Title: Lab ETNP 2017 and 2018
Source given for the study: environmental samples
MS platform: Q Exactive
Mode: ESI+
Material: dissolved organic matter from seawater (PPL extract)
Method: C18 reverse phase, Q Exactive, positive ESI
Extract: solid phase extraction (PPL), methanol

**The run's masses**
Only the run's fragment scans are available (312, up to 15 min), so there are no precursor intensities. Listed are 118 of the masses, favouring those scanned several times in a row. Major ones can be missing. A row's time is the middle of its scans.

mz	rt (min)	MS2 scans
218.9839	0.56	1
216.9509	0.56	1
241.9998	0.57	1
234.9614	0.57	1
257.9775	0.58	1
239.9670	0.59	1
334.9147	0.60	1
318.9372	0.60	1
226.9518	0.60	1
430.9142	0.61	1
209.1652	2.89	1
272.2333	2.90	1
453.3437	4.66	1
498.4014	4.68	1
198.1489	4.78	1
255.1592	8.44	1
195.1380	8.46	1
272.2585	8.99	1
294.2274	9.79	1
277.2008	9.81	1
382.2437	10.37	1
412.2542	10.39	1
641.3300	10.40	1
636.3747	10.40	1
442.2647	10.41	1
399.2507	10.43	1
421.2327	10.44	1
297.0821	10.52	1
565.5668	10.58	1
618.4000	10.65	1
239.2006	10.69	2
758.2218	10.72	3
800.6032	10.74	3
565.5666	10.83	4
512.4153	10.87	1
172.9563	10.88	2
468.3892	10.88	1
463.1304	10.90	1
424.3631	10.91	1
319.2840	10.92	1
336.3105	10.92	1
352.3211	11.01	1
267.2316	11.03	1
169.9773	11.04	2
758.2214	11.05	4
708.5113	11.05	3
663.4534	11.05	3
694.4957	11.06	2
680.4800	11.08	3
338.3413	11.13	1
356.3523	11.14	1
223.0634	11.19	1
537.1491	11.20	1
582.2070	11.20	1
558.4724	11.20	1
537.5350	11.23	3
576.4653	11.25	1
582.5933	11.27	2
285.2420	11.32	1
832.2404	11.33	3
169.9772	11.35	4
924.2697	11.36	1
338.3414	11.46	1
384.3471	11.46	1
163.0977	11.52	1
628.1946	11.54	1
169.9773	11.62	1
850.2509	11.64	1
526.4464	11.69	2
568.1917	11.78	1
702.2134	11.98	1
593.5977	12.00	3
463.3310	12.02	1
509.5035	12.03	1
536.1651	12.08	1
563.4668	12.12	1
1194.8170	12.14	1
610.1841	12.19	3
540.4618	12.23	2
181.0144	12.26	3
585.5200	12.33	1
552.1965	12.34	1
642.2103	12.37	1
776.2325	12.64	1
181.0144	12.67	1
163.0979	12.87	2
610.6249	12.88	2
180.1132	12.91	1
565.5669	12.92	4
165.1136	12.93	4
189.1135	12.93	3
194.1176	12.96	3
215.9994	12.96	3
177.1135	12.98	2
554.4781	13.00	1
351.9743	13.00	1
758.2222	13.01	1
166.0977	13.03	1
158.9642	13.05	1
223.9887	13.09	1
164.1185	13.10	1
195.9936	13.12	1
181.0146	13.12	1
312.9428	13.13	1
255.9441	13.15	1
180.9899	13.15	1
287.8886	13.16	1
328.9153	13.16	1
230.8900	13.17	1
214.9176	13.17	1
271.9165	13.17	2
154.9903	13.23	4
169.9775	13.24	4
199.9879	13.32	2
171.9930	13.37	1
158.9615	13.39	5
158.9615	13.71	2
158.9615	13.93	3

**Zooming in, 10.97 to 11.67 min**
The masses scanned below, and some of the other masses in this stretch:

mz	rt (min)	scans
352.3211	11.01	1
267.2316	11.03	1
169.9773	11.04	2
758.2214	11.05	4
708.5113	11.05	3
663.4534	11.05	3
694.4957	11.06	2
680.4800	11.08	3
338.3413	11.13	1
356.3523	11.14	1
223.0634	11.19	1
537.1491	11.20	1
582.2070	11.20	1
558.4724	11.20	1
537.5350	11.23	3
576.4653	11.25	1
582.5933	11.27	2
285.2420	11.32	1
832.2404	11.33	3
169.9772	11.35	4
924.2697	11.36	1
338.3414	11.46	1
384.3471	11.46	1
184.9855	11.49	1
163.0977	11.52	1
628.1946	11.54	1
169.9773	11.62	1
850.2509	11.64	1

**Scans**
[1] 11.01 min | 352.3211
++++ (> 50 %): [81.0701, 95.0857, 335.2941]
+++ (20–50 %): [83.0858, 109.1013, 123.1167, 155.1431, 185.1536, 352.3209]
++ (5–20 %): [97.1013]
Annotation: A weak lead: FA 22:3, C22H38O2, [M+NH4]+.
Annotated peaks: 81.0701 = C6H9+ | 83.0858 = C6H11+ | 95.0857 = C7H11+ | 97.1013 = C7H13+ | 109.1013 = C8H13+ | 123.1167 = C9H15+ | 155.1431 = C10H19O+ (loss of C12H23NO) | 185.1536 = C11H21O2+ (loss of C11H21N) | 335.2941 = C22H39O2+ (loss of NH3) | 352.3209 = C22H42NO2+ precursor

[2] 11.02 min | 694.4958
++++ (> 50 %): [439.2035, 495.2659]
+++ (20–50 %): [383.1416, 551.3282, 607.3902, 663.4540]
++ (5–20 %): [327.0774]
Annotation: Neutral losses: CH5N to 663.4540. Formula candidates: C43H69NO4P+ 0.15. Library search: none.

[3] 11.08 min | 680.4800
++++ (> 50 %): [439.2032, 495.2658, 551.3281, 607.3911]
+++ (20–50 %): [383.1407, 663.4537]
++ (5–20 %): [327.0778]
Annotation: [M+NH4]+ of C42H63O4P, probably Tris(2,4-di-tert-butylphenyl)phosphate, CC(C)(C)c1ccc(OP(=O)(Oc2ccc(C(C)(C)C)cc2C(C)(C)C)Oc2ccc(C(C)(C)C)cc2C(C)(C)C)c(C(C)(C)C)c1. Class: Organic phosphoric acids and derivatives.
Structure candidates for C42H63O4P [M+NH4]+, most likely first: Tris(2,4-di-tert-butylphenyl)phosphate, CC(C)(C)c1ccc(OP(=O)(Oc2ccc(C(C)(C)C)cc2C(C)(C)C)Oc2ccc(C(C)(C)C)cc2C(C)(C)C)c(C(C)(C)C)c1 (84%) | other (16%)
Annotated peaks: 327.0778 = C18H16O4P+ | 383.1407 = C22H24O4P+ | 439.2032 = C26H32O4P+ | 495.2658 = C30H40O4P+ (loss of C12H27N) | 551.3281 = C34H48O4P+ (loss of C8H19N) | 607.3911 = C38H56O4P+ (loss of C4H11N) | 663.4537 = C42H64O4P+ (loss of NH3)

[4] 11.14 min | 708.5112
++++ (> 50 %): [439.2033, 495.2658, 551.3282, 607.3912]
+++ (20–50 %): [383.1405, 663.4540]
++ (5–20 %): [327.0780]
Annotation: Neutral losses: C2H7N to 663.4540. Formula candidates: C44H71NO4P+ 0.16. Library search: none.

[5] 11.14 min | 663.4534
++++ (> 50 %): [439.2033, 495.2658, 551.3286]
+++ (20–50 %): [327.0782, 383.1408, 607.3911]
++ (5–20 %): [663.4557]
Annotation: Elutes with scan 3, and together they fit one molecule, C42H63O4P, as [M+NH4]+ there and [M+H]+ here. [M+H]+ of C42H63O4P, probably Tris(2,4-di-tert-butylphenyl)phosphate, CC(C)(C)c1ccc(OP(=O)(Oc2ccc(C(C)(C)C)cc2C(C)(C)C)Oc2ccc(C(C)(C)C)cc2C(C)(C)C)c(C(C)(C)C)c1. Class: Organic phosphoric acids and derivatives.
Structure candidates for C42H63O4P [M+H]+, most likely first: Tris(2,4-di-tert-butylphenyl)phosphate, CC(C)(C)c1ccc(OP(=O)(Oc2ccc(C(C)(C)C)cc2C(C)(C)C)Oc2ccc(C(C)(C)C)cc2C(C)(C)C)c(C(C)(C)C)c1 (77%) | tris(3,5-ditert-butylphenyl) phosphate, CC(C)(C)c1cc(OP(=O)(Oc2cc(C(C)(C)C)cc(C(C)(C)C)c2)Oc2cc(C(C)(C)C)cc(C(C)(C)C)c2)cc(C(C)(C)C)c1 (4%) | other (19%)
Annotated peaks: 327.0782 = C18H16O4P+ | 383.1408 = C22H24O4P+ | 439.2033 = C26H32O4P+ | 495.2658 = C30H40O4P+ (loss of C12H24) | 551.3286 = C34H48O4P+ (loss of C8H16) | 607.3911 = C38H56O4P+ (loss of C4H8) | 663.4557 = C42H64O4P+ precursor

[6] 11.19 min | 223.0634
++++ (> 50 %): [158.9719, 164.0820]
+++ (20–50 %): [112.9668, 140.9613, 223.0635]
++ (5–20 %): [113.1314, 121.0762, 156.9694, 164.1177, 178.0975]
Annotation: No confident formula. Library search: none.

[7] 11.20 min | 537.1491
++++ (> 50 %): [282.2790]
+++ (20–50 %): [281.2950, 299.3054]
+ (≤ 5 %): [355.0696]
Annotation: Likely siloxane background ion. A better scan would help confirm this.

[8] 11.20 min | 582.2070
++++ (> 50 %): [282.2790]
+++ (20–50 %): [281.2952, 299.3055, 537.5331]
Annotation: Likely siloxane background ion. A better scan would help confirm this.

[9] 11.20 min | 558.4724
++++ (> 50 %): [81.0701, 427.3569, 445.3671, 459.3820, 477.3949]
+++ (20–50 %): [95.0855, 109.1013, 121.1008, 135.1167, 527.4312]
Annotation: Ion formula probably C32H64NO6+.
Annotated peaks: 81.0701 = C6H9+ | 95.0855 = C7H11+ | 109.1013 = C8H13+ | 121.1008 = C9H13+ | 135.1167 = C10H15+ | 427.3569 = C29H47O2+ | 445.3671 = C29H49O3+ | 459.3820 = C30H51O3+ | 477.3949 = C30H53O4+ | 527.4312 = C31H59O6+ (loss of CH5N)

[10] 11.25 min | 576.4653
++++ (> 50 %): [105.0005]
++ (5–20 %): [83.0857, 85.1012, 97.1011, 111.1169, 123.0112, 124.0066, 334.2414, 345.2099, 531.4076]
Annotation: C32H66NO5S+; most likely C32H62O5S as [M+NH4]+. No structure assigned. Class: Carboxylic acids and derivatives.
Structure candidates for C32H62O5S [M+NH4]+, most likely first: CCCCCCCCCCCCCCOC(=O)CCS(=O)CCC(=O)OCCCCCCCCCCCC (in silico) (19%) | other (81%)
Annotated peaks: 83.0857 = C6H11+ | 85.1012 = C6H13+ | 97.1011 = C7H13+ | 105.0005 = C3H5O2S+ | 111.1169 = C8H15+ | 123.0112 = C3H7O3S+ | 334.2414 = C17H36NO3S+ | 531.4076 = C30H59O5S+ (loss of C2H7N)

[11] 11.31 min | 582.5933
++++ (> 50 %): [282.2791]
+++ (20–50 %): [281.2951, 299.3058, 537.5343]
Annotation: Tentatively N-[2-(hexadecanoylamino)ethyl]octadecanamide, CCCCCCCCCCCCCCCCCC(=O)NCCNC(=O)CCCCCCCCCCCCCCC or a related isomer (C36H72N2O2, [M+NH4]+).
Annotated peaks: 281.2951 = C18H37N2+ | 282.2791 = C18H36NO+ | 299.3058 = C18H39N2O+ | 537.5343 = C34H69N2O2+ (loss of C2H7N)

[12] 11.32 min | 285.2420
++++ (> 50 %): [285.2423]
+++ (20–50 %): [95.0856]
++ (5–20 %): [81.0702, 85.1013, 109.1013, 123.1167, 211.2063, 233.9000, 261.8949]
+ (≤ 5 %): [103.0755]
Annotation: A weak lead: MG 14:0, C17H34O4, [M+H-H2O]+.
Annotated peaks: 81.0702 = C6H9+ | 85.1013 = C6H13+ | 95.0856 = C7H11+ (loss of C10H22O3) | 103.0755 = C5H11O2+ (loss of C12H22O) | 109.1013 = C8H13+ (loss of C9H20O3) | 123.1167 = C9H15+ (loss of C8H18O3) | 211.2063 = C14H27O+ (loss of C3H6O2) | 285.2423 = C17H33O3+ precursor

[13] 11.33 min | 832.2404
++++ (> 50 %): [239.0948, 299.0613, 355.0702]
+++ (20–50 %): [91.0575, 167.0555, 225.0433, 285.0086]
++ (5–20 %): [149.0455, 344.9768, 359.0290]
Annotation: Likely siloxane background ion.

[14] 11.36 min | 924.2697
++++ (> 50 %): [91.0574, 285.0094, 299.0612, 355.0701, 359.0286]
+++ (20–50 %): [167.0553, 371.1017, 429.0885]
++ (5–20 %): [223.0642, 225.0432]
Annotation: Likely siloxane background ion.

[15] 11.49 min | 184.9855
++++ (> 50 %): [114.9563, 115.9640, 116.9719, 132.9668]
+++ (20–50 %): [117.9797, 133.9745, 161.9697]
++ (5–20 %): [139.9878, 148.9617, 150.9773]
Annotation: Likely inorganic or metal-containing ion.

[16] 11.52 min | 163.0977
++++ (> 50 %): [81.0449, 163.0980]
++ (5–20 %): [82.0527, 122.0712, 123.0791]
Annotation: C8H11N4+; most likely C8H10N4 as [M+H]+. No structure assigned.
Annotated peaks: 81.0449 = C4H5N2+ (loss of C4H6N2) | 122.0712 = C6H8N3+ (loss of C2H3N) | 123.0791 = C6H9N3+• | 163.0980 = C8H11N4+ precursor

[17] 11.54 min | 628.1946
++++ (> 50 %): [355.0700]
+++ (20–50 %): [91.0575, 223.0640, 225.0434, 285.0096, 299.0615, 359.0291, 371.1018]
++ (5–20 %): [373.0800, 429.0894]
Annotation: Likely siloxane background ion.

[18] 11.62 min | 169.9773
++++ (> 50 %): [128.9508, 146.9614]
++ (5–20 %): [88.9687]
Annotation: Likely inorganic or metal-containing ion.

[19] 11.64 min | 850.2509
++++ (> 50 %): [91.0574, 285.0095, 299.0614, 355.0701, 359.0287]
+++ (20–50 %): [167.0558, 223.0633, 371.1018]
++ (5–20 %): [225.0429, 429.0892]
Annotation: Likely siloxane background ion.

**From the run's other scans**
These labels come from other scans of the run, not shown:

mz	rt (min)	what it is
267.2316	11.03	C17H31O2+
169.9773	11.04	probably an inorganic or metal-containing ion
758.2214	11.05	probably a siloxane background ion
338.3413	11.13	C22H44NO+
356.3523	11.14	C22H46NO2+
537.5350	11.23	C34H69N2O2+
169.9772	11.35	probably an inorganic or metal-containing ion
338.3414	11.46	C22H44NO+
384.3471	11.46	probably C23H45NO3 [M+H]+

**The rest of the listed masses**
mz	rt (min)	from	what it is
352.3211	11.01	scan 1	tentatively FA 22:3, C22H38O2 [M+NH4]+
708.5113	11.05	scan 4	no label
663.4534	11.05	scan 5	likely Tris(2,4-di-tert-butylphenyl)phosphate, C42H63O4P [M+H]+, usually a lab contaminant
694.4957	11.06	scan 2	no label
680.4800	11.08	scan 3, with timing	probably [M+NH4]+ of the molecule that gives 663.4534 (likely Tris(2,4-di-tert-butylphenyl)phosphate), usually a lab contaminant
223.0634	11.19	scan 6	no label
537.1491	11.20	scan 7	probably a siloxane background ion
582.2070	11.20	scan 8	probably a siloxane background ion
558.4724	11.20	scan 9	tentatively C32H64NO6+
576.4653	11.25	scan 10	probably C32H62O5S [M+NH4]+
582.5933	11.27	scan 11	tentatively N-[2-(hexadecanoylamino)ethyl]octadecanamide or an isomer, C36H72N2O2 [M+NH4]+, usually a lab contaminant
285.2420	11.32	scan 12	tentatively MG 14:0, C17H34O4 [M+H-H2O]+
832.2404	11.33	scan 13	probably a siloxane background ion
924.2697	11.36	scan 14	probably a siloxane background ion
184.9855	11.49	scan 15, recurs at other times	probably an inorganic or metal-containing ion (perhaps background, or a peak's tail)
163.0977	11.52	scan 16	probably C8H10N4 [M+H]+
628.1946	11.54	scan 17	probably a siloxane background ion
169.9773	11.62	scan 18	probably an inorganic or metal-containing ion
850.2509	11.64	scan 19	probably a siloxane background ion

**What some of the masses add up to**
- At 11.05 min, 2 masses probably come from one molecule, likely Tris(2,4-di-tert-butylphenyl)phosphate (C42H63O4P), usually a lab contaminant: 663.4534 [M+H]+ and 680.4800 [M+NH4]+.